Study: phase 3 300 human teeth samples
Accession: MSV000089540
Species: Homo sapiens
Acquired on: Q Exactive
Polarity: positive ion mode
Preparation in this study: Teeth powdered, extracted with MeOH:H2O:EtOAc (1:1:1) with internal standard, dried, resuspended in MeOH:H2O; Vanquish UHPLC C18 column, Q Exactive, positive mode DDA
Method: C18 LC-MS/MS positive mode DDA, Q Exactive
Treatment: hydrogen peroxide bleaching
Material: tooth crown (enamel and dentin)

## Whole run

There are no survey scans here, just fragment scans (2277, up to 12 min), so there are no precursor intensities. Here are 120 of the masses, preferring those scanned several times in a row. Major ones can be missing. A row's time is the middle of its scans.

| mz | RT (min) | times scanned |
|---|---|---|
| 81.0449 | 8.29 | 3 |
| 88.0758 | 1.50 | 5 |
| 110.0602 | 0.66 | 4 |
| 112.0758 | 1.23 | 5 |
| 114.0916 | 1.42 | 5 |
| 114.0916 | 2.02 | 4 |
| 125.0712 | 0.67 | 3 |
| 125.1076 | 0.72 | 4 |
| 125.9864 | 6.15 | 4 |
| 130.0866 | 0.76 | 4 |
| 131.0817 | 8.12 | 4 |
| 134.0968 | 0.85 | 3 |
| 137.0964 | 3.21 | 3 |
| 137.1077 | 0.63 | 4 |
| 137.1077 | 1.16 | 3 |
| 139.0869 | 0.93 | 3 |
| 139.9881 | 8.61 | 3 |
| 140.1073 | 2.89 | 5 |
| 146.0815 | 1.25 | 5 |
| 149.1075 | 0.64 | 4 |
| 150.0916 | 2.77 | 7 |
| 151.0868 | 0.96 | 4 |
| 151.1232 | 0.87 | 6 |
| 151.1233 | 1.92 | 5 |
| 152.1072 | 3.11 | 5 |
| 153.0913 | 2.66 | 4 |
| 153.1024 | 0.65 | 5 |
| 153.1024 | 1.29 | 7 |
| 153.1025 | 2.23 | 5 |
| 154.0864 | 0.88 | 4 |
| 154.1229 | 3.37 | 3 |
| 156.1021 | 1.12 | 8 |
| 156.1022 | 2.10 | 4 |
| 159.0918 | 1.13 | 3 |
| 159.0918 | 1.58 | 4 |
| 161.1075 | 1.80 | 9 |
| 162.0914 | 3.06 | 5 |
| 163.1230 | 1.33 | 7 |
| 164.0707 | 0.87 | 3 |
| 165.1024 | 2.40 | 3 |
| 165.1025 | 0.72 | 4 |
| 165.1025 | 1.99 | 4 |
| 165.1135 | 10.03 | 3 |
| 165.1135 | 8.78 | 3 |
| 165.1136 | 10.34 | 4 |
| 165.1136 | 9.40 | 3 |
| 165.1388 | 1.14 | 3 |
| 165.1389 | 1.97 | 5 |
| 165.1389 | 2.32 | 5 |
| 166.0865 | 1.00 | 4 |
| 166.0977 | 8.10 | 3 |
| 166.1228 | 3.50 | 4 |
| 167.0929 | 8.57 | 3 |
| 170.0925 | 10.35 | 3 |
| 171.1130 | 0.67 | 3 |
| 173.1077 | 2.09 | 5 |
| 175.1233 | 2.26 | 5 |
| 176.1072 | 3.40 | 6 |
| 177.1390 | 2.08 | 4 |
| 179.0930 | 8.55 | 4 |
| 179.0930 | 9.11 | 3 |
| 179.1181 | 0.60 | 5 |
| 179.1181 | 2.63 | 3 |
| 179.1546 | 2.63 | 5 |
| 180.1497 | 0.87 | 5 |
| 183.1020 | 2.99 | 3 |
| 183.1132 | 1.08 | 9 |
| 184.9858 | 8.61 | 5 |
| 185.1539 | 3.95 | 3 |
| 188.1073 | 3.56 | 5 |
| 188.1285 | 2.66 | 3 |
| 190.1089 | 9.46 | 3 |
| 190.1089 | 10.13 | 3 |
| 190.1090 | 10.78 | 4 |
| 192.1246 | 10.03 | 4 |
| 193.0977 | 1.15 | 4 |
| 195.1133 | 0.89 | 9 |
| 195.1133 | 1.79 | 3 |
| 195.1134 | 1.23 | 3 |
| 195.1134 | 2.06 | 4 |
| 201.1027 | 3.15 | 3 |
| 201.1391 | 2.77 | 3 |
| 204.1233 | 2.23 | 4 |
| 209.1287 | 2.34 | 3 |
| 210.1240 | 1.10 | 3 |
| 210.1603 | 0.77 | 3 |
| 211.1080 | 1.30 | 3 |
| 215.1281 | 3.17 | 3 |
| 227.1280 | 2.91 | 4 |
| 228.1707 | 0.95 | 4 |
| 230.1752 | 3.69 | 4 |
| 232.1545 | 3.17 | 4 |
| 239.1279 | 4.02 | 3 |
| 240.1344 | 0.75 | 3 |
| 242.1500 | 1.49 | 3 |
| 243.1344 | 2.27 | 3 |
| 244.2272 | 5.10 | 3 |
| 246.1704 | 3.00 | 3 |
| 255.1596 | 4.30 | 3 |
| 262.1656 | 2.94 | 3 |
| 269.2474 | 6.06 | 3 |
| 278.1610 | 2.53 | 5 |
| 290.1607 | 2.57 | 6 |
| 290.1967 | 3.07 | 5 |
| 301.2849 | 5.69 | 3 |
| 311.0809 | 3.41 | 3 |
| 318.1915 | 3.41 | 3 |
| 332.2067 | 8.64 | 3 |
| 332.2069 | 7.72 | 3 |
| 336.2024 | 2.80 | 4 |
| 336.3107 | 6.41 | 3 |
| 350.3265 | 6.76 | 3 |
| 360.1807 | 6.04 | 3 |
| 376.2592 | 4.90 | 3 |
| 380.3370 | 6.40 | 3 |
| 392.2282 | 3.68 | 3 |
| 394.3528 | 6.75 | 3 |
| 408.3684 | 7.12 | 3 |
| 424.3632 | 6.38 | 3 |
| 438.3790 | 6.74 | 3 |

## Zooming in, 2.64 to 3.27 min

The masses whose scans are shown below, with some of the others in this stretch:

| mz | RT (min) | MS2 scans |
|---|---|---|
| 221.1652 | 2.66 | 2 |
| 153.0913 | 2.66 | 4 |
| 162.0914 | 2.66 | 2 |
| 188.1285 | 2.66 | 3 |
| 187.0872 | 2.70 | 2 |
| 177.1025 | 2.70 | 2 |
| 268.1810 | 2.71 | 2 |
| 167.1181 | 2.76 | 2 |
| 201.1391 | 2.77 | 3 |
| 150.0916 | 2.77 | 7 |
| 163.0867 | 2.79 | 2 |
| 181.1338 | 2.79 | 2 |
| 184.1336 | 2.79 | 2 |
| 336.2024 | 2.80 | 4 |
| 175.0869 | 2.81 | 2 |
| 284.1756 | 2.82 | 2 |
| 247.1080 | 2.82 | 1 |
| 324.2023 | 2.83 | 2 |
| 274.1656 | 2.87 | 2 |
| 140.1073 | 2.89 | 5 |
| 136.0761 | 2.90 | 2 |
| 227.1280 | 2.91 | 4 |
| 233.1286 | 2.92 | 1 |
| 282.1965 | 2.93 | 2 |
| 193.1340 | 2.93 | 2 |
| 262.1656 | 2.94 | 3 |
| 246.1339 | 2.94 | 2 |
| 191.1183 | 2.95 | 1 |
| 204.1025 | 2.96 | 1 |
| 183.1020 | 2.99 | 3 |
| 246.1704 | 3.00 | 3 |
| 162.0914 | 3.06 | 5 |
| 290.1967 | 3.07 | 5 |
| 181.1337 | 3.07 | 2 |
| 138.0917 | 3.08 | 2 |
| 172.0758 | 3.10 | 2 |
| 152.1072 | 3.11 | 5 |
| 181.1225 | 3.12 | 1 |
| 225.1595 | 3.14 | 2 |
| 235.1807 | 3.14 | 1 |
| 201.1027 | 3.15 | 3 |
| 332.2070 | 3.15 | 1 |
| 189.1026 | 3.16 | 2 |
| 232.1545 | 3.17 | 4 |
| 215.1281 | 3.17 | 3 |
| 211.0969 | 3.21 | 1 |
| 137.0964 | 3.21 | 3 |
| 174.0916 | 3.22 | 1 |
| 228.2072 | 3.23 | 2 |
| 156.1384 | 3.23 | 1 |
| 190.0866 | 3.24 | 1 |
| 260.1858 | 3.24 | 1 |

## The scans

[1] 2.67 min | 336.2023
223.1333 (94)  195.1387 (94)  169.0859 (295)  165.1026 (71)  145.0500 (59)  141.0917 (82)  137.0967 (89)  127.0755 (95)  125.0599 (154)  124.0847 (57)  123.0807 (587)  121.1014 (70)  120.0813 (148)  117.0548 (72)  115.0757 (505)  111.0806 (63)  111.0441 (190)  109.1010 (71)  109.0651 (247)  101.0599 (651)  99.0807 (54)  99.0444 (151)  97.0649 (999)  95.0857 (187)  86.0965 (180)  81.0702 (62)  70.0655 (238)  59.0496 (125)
Composition C15H30NO7+; not identified further. Confidence 0.91.
Annotated peaks: 223.1333 = C13H19O3+; 195.1387 = C12H19O2+; 169.0859 = C9H13O3+; 145.0500 = C6H9O4+; 141.0917 = C8H13O2+; 137.0967 = C9H13O+; 127.0755 = C7H11O2+; 125.0599 = C7H9O2+; 123.0807 = C8H11O+; 121.1014 = C9H13+; 117.0548 = C5H9O3+; 115.0757 = C6H11O2+; 111.0806 = C7H11O+; 111.0441 = C6H7O2+; 109.1010 = C8H13+; 109.0651 = C7H9O+; 101.0599 = C5H9O2+; 99.0807 = C6H11O+; 99.0444 = C5H7O2+; 97.0649 = C6H9O+; 95.0857 = C7H11+; 81.0702 = C6H9+; 59.0496 = C3H7O+

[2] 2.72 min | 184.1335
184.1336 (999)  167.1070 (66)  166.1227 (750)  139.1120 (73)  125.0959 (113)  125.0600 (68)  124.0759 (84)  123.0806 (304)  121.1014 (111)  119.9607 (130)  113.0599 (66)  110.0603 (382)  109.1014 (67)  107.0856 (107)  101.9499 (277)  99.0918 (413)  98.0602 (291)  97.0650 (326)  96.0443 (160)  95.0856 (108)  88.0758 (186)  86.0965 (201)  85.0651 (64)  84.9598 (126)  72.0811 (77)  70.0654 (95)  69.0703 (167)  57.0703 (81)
Composition C10H18NO2+; not identified further. Confidence 0.98.
Annotated peaks: 184.1336 = C10H18NO2+ precursor; 167.1070 = C10H15O2+ (NH3 lost); 166.1227 = C10H16NO+ (H2O lost); 139.1120 = C9H15O+ (CH3NO lost); 125.0959 = C8H13O+ (C2H5NO lost); 125.0600 = C7H9O2+ (C3H9N lost); 124.0759 = C7H10NO+ (C3H8O lost); 123.0806 = C8H11O+ (C2H7NO lost); 121.1014 = C9H13+ (CH5NO2 lost); 113.0599 = C6H9O2+ (C4H9N lost); 110.0603 = C6H8NO+ (C4H10O lost); 109.1014 = C8H13+ (C2H5NO2 lost); 107.0856 = C8H11+ (C2H7NO2 lost); 98.0602 = C5H8NO+ (C5H10O lost); 97.0650 = C6H9O+ (C4H9NO lost); 96.0443 = C5H6NO+ (C5H12O lost); 95.0856 = C7H11+ (C3H7NO2 lost); 88.0758 = C4H10NO+ (C6H8O lost); 86.0965 = C5H12N+ (C5H6O2 lost); 85.0651 = C5H9O+ (C5H9NO lost); 72.0811 = C4H10N+; 70.0654 = C4H8N+; 69.0703 = C5H9+; 57.0703 = C4H9+

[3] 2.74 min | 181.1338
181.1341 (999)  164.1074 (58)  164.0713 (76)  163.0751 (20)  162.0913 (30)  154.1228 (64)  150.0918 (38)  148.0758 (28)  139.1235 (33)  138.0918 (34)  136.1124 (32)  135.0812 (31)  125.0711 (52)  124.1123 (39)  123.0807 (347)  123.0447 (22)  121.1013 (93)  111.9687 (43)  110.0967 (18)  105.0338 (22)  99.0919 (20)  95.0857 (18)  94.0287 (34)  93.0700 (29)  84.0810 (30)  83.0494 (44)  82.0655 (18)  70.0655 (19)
Composition C10H17N2O+; not identified further. Confidence 0.98.
Annotated peaks: 181.1341 = C10H17N2O+ precursor; 164.1074 = C10H14NO+ (NH3 lost); 154.1228 = C9H16NO+ (HCN lost); 150.0918 = C9H12NO+ (CH5N lost); 139.1235 = C8H15N2+ (C2H2O lost); 138.0918 = C8H12NO+ (C2H5N lost); 136.1124 = C9H14N+ (CH3NO lost); 135.0812 = C9H11O+ (CH6N2 lost); 125.0711 = C6H9N2O+ (C4H8 lost); 124.1123 = C8H14N+ (C2H3NO lost); 123.0807 = C8H11O+ (C2H6N2 lost); 121.1013 = C9H13+ (CH4N2O lost); 110.0967 = C7H12N+ (C3H5NO lost); 99.0919 = C5H11N2+ (C5H6O lost); 95.0857 = C7H11+ (C3H6N2O lost); 94.0287 = C5H4NO+ (C5H13N lost); 93.0700 = C7H9+ (C3H8N2O lost); 84.0810 = C5H10N+ (C5H7NO lost); 83.0494 = C5H7O+ (C5H10N2 lost); 82.0655 = C5H8N+ (C5H9NO lost); 70.0655 = C4H8N+

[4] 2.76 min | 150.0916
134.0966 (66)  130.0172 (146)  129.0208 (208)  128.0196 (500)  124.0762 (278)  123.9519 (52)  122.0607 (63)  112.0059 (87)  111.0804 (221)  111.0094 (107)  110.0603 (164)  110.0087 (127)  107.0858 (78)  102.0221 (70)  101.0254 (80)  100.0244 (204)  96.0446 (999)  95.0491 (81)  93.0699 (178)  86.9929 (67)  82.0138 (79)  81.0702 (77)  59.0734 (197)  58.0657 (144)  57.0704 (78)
Composition C9H12NO+; not identified further. Confidence 0.93.
Annotated peaks: 124.0762 = C7H10NO+ (C2H2 lost); 122.0607 = C7H8NO+ (C2H4 lost); 111.0804 = C7H11O+ (C2HN lost); 110.0603 = C6H8NO+ (C3H4 lost); 107.0858 = C8H11+ (HNCO lost); 96.0446 = C5H6NO+ (C4H6 lost); 95.0491 = C6H7O+ (C3H5N lost); 93.0699 = C7H9+ (C2H3NO lost); 81.0702 = C6H9+ (C3H3NO lost); 58.0657 = C3H8N+ (C6H4O lost); 57.0704 = C4H9+ (C5H3NO lost)

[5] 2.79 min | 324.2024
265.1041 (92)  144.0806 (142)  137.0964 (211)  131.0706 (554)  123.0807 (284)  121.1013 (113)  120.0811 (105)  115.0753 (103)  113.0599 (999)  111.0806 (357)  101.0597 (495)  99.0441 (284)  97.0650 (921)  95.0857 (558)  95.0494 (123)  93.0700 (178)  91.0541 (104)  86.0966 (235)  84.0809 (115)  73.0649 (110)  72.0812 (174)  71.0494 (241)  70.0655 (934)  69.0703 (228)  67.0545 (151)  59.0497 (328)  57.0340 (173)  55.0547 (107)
Composition C14H30NO7+; not identified further. Confidence 0.98.
Annotated peaks: 137.0964 = C9H13O+; 131.0706 = C6H11O3+; 123.0807 = C8H11O+; 121.1013 = C9H13+; 115.0753 = C6H11O2+; 113.0599 = C6H9O2+; 111.0806 = C7H11O+; 101.0597 = C5H9O2+; 99.0441 = C5H7O2+; 97.0650 = C6H9O+; 95.0857 = C7H11+; 95.0494 = C6H7O+; 93.0700 = C7H9+; 91.0541 = C7H7+; 73.0649 = C4H9O+; 71.0494 = C4H7O+; 69.0703 = C5H9+; 67.0545 = C5H7+; 59.0497 = C3H7O+; 57.0340 = C3H5O+; 55.0547 = C4H7+

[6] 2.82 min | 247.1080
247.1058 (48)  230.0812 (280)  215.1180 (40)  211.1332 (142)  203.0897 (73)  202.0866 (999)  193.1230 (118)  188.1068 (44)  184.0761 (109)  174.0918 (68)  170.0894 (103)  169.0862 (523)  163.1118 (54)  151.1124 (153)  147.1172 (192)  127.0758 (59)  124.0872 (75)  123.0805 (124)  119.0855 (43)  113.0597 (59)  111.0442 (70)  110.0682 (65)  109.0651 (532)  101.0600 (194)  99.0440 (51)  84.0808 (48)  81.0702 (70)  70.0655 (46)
Composition C13H15N2O3+; not identified further. Confidence 1.00.
Annotated peaks: 247.1058 = C13H15N2O3+ precursor; 230.0812 = C13H12NO3+ (NH3 lost); 202.0866 = C12H12NO2+ (CH3NO lost); 188.1068 = C12H14NO+ (CHNO2 lost); 184.0761 = C12H10NO+ (CH5NO2 lost); 174.0918 = C11H12NO+ (C2H3NO2 lost); 169.0862 = C9H13O3+ (C4H2N2 lost); 163.1118 = C11H15O+ (C2N2O2 lost); 151.1124 = C10H15O+ (C3N2O2 lost); 147.1172 = C11H15+ (C2N2O3 lost); 127.0758 = C7H11O2+; 123.0805 = C8H11O+; 119.0855 = C9H11+; 113.0597 = C6H9O2+; 111.0442 = C6H7O2+; 109.0651 = C7H9O+; 101.0600 = C5H9O2+; 99.0440 = C5H7O2+; 84.0808 = C5H10N+; 81.0702 = C6H9+; 70.0655 = C4H8N+

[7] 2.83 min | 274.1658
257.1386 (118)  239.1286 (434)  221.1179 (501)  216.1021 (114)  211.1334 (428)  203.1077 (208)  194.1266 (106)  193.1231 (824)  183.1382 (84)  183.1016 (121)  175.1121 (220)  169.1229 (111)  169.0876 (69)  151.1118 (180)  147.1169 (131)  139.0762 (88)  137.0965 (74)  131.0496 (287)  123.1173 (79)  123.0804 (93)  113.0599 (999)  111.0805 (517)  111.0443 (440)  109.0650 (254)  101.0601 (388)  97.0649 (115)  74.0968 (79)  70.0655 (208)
Composition C13H24NO5+; not identified further. Confidence 1.00.
Annotated peaks: 257.1386 = C13H21O5+ (NH3 lost); 239.1286 = C13H19O4+ (H2O + NH3 lost); 221.1179 = C13H17O3+ (2 H2O + NH3 lost); 211.1334 = C12H19O3+ (CH5NO2 lost); 203.1077 = C13H15O2+; 193.1231 = C12H17O2+; 183.1382 = C11H19O2+ (C2H5NO3 lost); 183.1016 = C10H15O3+ (C3H9NO2 lost); 175.1121 = C12H15O+; 169.1229 = C10H17O2+; 151.1118 = C10H15O+; 147.1169 = C11H15+; 139.0762 = C8H11O2+; 137.0965 = C9H13O+; 131.0496 = C9H7O+; 123.1173 = C9H15+; 123.0804 = C8H11O+; 113.0599 = C6H9O2+; 111.0805 = C7H11O+; 111.0443 = C6H7O2+; 109.0650 = C7H9O+; 101.0601 = C5H9O2+; 97.0649 = C6H9O+

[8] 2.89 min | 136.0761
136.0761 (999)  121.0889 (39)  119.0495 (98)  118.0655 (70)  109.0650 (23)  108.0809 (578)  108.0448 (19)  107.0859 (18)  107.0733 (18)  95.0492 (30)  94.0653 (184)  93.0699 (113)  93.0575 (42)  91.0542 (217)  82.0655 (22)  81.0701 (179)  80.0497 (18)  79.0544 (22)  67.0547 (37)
Composition C8H10NO+; not identified further. Confidence 1.00.
Annotated peaks: 136.0761 = C8H10NO+ precursor; 119.0495 = C8H7O+ (NH3 lost); 118.0655 = C8H8N+ (H2O lost); 108.0809 = C7H10N+ (CO lost); 95.0492 = C6H7O+ (C2H3N lost); 94.0653 = C6H8N+ (C2H2O lost); 93.0699 = C7H9+ (HNCO lost); 91.0542 = C7H7+ (CH3NO lost); 81.0701 = C6H9+ (C2HNO lost); 67.0547 = C5H7+ (C3H3NO lost)

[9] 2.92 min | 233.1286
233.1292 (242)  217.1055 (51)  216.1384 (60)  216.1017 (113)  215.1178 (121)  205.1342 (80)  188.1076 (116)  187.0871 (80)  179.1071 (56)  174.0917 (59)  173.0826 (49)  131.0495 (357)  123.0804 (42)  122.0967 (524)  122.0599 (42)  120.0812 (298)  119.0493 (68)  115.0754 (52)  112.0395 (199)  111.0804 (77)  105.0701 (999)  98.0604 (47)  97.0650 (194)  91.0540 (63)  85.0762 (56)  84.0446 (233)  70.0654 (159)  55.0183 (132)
C13H17N2O2+; most likely C13H16N2O2 as [M+H]+. No structure assigned. Confidence 0.86.
Annotated peaks: 233.1292 = C13H17N2O2+ precursor; 216.1017 = C13H14NO2+ (NH3 lost); 215.1178 = C13H15N2O+ (H2O lost); 205.1342 = C12H17N2O+ (CO lost); 188.1076 = C12H14NO+ (CH3NO lost); 187.0871 = C11H11N2O+ (C2H6O lost); 179.1071 = C11H15O2+ (C2H2N2 lost); 174.0917 = C11H12NO+ (C2H5NO lost); 131.0495 = C9H7O+; 123.0804 = C8H11O+; 122.0967 = C8H12N+; 122.0599 = C7H8NO+; 120.0812 = C8H10N+; 119.0493 = C8H7O+; 115.0754 = C6H11O2+; 112.0395 = C5H6NO2+; 111.0804 = C7H11O+; 105.0701 = C8H9+; 98.0604 = C5H8NO+; 97.0650 = C6H9O+; 91.0540 = C7H7+; 85.0762 = C4H9N2+; 84.0446 = C4H6NO+; 70.0654 = C4H8N+; 55.0183 = C3H3O+

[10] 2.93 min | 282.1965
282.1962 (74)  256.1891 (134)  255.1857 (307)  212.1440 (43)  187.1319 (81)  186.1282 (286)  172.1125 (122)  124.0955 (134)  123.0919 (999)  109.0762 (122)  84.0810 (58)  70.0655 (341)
Composition C18H24N3+; not identified further. Confidence 0.96.
Annotated peaks: 282.1962 = C18H24N3+ precursor; 255.1857 = C17H23N2+ (HCN lost); 212.1440 = C15H18N+ (C3H6N2 lost); 186.1282 = C13H16N+ (C5H8N2 lost); 172.1125 = C12H14N+; 123.0919 = C7H11N2+; 109.0762 = C6H9N2+; 84.0810 = C5H10N+; 70.0655 = C4H8N+

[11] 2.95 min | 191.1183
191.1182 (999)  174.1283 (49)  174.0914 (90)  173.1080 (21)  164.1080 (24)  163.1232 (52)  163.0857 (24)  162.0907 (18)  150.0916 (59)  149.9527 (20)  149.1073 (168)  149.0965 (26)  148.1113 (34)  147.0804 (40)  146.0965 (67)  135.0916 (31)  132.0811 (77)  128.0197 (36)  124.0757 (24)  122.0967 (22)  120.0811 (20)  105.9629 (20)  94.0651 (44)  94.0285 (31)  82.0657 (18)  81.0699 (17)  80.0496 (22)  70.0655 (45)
Composition C11H15N2O+; not identified further. Confidence 0.98.
Annotated peaks: 191.1182 = C11H15N2O+ precursor; 174.0914 = C11H12NO+ (NH3 lost); 173.1080 = C11H13N2+ (H2O lost); 164.1080 = C10H14NO+ (HCN lost); 163.1232 = C10H15N2+ (CO lost); 162.0907 = C10H12NO+ (CH3N lost); 150.0916 = C9H12NO+ (C2H3N lost); 149.1073 = C9H13N2+ (C2H2O lost); 149.0965 = C10H13O+ (CH2N2 lost); 148.1113 = C10H14N+ (HNCO lost); 147.0804 = C10H11O+ (CH4N2 lost); 146.0965 = C10H12N+ (CH3NO lost); 135.0916 = C8H11N2+ (C3H4O lost); 132.0811 = C9H10N+ (C2H5NO lost); 124.0757 = C7H10NO+ (C4H5N lost); 122.0967 = C8H12N+ (C3H3NO lost); 120.0811 = C8H10N+ (C3H5NO lost); 94.0651 = C6H8N+ (C5H7NO lost); 94.0285 = C5H4NO+ (C6H11N lost); 82.0657 = C5H8N+; 81.0699 = C6H9+; 80.0496 = C5H6N+; 70.0655 = C4H8N+

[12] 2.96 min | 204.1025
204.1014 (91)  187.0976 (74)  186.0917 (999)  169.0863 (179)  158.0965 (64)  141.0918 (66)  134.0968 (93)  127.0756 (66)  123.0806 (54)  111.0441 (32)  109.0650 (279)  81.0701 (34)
C12H14NO2+; most likely C12H13NO2 as [M+H]+. No structure assigned. Confidence 0.76.
Structure candidates for C12H13NO2 [M+H]+, most likely first: 3-[(phenylamino)methylidene]pentane-2,4-dione, CC(=O)C(=CNc1ccccc1)C(C)=O: 0.25; not listed: 0.75
Annotated peaks: 204.1014 = C12H14NO2+ precursor; 186.0917 = C12H12NO+ (H2O lost); 158.0965 = C11H12N+ (CH2O2 lost); 134.0968 = C9H12N+ (C3H2O2 lost); 127.0756 = C7H11O2+ (C5H3N lost); 123.0806 = C8H11O+ (C4H3NO lost); 109.0650 = C7H9O+ (C5H5NO lost)

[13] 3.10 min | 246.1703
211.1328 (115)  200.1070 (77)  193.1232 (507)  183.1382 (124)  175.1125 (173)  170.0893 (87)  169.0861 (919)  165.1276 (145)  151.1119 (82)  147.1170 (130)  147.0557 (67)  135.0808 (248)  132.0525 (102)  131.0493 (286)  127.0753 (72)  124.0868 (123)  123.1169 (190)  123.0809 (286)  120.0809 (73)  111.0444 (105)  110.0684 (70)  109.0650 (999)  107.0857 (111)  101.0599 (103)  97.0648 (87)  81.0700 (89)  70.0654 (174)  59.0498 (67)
C12H24NO4+; most likely C12H20O4 as [M+NH4]+. No structure assigned. Confidence 0.95.
Annotated peaks: 211.1328 = C12H19O3+ (H2O + NH3 lost); 193.1232 = C12H17O2+ (2 H2O + NH3 lost); 183.1382 = C11H19O2+ (CH5NO2 lost); 175.1125 = C12H15O+; 169.0861 = C9H13O3+; 165.1276 = C11H17O+; 151.1119 = C10H15O+; 147.1170 = C11H15+; 135.0808 = C9H11O+; 131.0493 = C9H7O+; 127.0753 = C7H11O2+; 123.1169 = C9H15+; 123.0809 = C8H11O+; 111.0444 = C6H7O2+; 109.0650 = C7H9O+; 107.0857 = C8H11+; 101.0599 = C5H9O2+; 97.0648 = C6H9O+; 81.0700 = C6H9+; 59.0498 = C3H7O+

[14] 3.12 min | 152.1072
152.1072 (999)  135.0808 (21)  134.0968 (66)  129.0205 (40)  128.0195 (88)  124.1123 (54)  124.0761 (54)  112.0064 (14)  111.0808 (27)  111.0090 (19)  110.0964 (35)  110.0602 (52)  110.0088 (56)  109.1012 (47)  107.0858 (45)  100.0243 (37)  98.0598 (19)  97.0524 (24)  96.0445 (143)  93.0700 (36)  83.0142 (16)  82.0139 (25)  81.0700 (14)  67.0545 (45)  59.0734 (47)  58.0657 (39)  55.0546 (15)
Composition C9H14NO+; not identified further. Confidence 0.99.
Annotated peaks: 152.1072 = C9H14NO+ precursor; 135.0808 = C9H11O+ (NH3 lost); 134.0968 = C9H12N+ (H2O lost); 124.1123 = C8H14N+ (CO lost); 124.0761 = C7H10NO+ (C2H4 lost); 111.0808 = C7H11O+ (C2H3N lost); 110.0964 = C7H12N+ (C2H2O lost); 110.0602 = C6H8NO+ (C3H6 lost); 109.1012 = C8H13+ (HNCO lost); 107.0858 = C8H11+ (CH3NO lost); 98.0598 = C5H8NO+ (C4H6 lost); 96.0445 = C5H6NO+ (C4H8 lost); 93.0700 = C7H9+ (C2H5NO lost); 81.0700 = C6H9+ (C3H5NO lost); 67.0545 = C5H7+ (C4H7NO lost); 58.0657 = C3H8N+ (C6H6O lost); 55.0546 = C4H7+ (C5H7NO lost)

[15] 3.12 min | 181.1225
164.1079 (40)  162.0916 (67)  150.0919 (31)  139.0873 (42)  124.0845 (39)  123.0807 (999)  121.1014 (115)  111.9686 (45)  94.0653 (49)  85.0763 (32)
C11H17O2+; most likely C11H16O2 as [M+H]+. No structure assigned. Confidence 0.93.
Structure candidates for C11H16O2 [M+H]+, most likely first: 3,4,4-trimethyl-5-(2-oxopropyl)cyclopent-2-en-1-one, CC(=O)CC1C(=O)C=C(C)C1(C)C: 0.07; 3-methyl-2-(3-oxobutyl)cyclohex-2-en-1-one, CC(=O)CCC1=C(C)CCCC1=O: 0.06; not listed: 0.87
Annotated peaks: 123.0807 = C8H11O+ (C3H6O lost); 121.1014 = C9H13+ (C2H4O2 lost)

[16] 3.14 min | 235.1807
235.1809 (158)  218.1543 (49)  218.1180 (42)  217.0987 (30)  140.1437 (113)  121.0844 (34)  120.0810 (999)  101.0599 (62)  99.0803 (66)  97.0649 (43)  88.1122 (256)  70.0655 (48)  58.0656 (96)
C14H23N2O+; most likely C14H22N2O as [M+H]+. No structure assigned. Confidence 0.94. Class: Carboxylic acids and derivatives.
Annotated peaks: 235.1809 = C14H23N2O+ precursor; 218.1543 = C14H20NO+ (NH3 lost); 140.1437 = C9H18N+ (C5H5NO lost); 120.0810 = C8H10N+; 99.0803 = C6H11O+; 97.0649 = C6H9O+; 88.1122 = C5H14N+; 70.0655 = C4H8N+; 58.0656 = C3H8N+

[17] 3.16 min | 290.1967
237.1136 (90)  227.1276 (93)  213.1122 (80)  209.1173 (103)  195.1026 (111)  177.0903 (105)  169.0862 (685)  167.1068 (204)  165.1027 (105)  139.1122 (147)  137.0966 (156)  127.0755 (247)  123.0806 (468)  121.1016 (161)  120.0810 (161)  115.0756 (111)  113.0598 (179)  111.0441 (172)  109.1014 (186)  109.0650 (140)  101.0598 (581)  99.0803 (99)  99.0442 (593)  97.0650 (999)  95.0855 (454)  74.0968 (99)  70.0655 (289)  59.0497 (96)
Composition C14H28NO5+; not identified further. Confidence 0.95.
Annotated peaks: 227.1276 = C12H19O4+; 213.1122 = C11H17O4+; 209.1173 = C12H17O3+; 195.1026 = C11H15O3+; 139.1122 = C9H15O+; 137.0966 = C9H13O+; 127.0755 = C7H11O2+; 123.0806 = C8H11O+; 121.1016 = C9H13+; 115.0756 = C6H11O2+; 113.0598 = C6H9O2+; 111.0441 = C6H7O2+; 109.1014 = C8H13+; 109.0650 = C7H9O+; 101.0598 = C5H9O2+; 99.0803 = C6H11O+; 99.0442 = C5H7O2+; 97.0650 = C6H9O+; 95.0855 = C7H11+; 59.0497 = C3H7O+

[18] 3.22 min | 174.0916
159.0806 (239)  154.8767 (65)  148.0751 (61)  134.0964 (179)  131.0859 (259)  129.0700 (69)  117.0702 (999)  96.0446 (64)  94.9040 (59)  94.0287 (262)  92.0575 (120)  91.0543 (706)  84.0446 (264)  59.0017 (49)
Composition C11H12NO+; not identified further. Confidence 0.98.
Annotated peaks: 148.0751 = C9H10NO+ (C2H2 lost); 131.0859 = C10H11+ (HNCO lost); 129.0700 = C10H9+ (CH3NO lost); 117.0702 = C9H9+ (C2H3NO lost); 96.0446 = C5H6NO+ (C6H6 lost); 94.0287 = C5H4NO+ (C6H8 lost); 91.0543 = C7H7+ (C4H5NO lost); 84.0446 = C4H6NO+ (C7H6 lost)

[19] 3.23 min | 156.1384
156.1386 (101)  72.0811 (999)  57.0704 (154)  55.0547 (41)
Composition C9H18NO+; not identified further. Confidence 1.00.
Annotated peaks: 156.1386 = C9H18NO+ precursor; 72.0811 = C4H10N+ (C5H8O lost); 57.0704 = C4H9+ (C5H9NO lost); 55.0547 = C4H7+

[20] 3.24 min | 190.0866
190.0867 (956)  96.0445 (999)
Composition C11H12NO2+; not identified further. Confidence 0.97.
Annotated peaks: 190.0867 = C11H12NO2+ precursor; 96.0445 = C5H6NO+ (C6H6O lost)

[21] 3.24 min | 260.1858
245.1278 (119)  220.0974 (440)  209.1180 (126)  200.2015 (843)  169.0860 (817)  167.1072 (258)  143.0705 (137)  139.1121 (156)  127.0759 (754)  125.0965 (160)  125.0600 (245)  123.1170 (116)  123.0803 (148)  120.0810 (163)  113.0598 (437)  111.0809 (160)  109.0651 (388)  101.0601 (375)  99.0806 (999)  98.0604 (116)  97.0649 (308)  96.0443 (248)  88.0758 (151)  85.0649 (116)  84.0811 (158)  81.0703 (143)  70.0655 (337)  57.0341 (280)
Composition C13H26NO4+; not identified further. Confidence 0.97.
Annotated peaks: 167.1072 = C10H15O2+; 143.0705 = C7H11O3+; 139.1121 = C9H15O+; 127.0759 = C7H11O2+; 125.0965 = C8H13O+; 125.0600 = C7H9O2+; 123.1170 = C9H15+; 123.0803 = C8H11O+; 113.0598 = C6H9O2+; 111.0809 = C7H11O+; 109.0651 = C7H9O+; 101.0601 = C5H9O2+; 99.0806 = C6H11O+; 97.0649 = C6H9O+; 85.0649 = C5H9O+; 81.0703 = C6H9+; 57.0341 = C3H5O+

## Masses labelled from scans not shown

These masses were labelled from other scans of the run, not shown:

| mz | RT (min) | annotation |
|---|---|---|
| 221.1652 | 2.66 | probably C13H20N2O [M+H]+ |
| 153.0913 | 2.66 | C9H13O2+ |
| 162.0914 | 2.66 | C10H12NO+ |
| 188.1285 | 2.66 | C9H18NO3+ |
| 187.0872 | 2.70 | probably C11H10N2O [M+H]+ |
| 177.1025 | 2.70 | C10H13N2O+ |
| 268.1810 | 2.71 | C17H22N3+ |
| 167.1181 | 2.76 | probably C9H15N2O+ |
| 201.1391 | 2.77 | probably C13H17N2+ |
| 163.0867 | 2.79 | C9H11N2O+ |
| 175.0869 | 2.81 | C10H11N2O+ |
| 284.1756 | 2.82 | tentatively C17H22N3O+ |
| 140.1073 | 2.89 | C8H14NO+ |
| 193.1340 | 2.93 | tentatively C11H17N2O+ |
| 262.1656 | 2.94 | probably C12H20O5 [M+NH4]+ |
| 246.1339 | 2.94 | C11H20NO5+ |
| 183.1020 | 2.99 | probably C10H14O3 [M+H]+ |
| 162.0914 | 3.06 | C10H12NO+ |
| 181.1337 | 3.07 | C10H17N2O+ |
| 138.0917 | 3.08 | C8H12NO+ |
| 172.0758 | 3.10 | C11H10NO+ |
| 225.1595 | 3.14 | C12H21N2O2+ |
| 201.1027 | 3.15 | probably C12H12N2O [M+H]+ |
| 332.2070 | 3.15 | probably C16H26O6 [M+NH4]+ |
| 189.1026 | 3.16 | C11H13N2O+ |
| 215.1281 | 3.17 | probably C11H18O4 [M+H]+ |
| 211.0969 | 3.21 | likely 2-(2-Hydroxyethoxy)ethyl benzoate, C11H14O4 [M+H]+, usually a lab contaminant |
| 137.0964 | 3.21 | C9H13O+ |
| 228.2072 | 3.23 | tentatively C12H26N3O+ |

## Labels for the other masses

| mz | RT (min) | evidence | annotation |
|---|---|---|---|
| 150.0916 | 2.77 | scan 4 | C9H12NO+ |
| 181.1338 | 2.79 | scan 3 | C10H17N2O+ |
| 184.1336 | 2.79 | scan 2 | C10H18NO2+ |
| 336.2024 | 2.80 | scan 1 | C15H30NO7+ |
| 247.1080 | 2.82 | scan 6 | C13H15N2O3+ |
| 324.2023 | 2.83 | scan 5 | C14H30NO7+ |
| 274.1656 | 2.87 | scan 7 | C13H24NO5+ |
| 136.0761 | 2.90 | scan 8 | C8H10NO+ |
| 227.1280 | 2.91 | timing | probably [M+H-H2O]+ of the molecule that gives 262.1656 (C12H20O5) |
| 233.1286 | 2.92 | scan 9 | probably C13H16N2O2 [M+H]+ |
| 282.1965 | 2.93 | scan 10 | C18H24N3+ |
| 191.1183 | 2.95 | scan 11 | C11H15N2O+ |
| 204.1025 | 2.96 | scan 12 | probably C12H13NO2 [M+H]+ |
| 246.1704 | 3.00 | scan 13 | probably C12H20O4 [M+NH4]+ |
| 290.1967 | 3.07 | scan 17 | C14H28NO5+ |
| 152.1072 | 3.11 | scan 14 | C9H14NO+ |
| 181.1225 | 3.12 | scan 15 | probably C11H16O2 [M+H]+ |
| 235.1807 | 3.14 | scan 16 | probably C14H22N2O [M+H]+ |
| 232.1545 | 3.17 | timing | probably [M+NH4]+ of the molecule that gives 215.1281 (C11H18O4) |
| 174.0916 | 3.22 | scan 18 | C11H12NO+ |
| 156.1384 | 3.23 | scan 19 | C9H18NO+ |
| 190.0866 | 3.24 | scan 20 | C11H12NO2+ |
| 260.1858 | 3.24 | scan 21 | C13H26NO4+ |

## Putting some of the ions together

- At 2.94 min, 2 masses probably come from one molecule, C12H20O5: 262.1656 [M+NH4]+ and 227.1280 [M+H-H2O]+.
- At 3.17 min, 2 masses probably come from one molecule, C11H18O4: 215.1281 [M+H]+ and 232.1545 [M+NH4]+.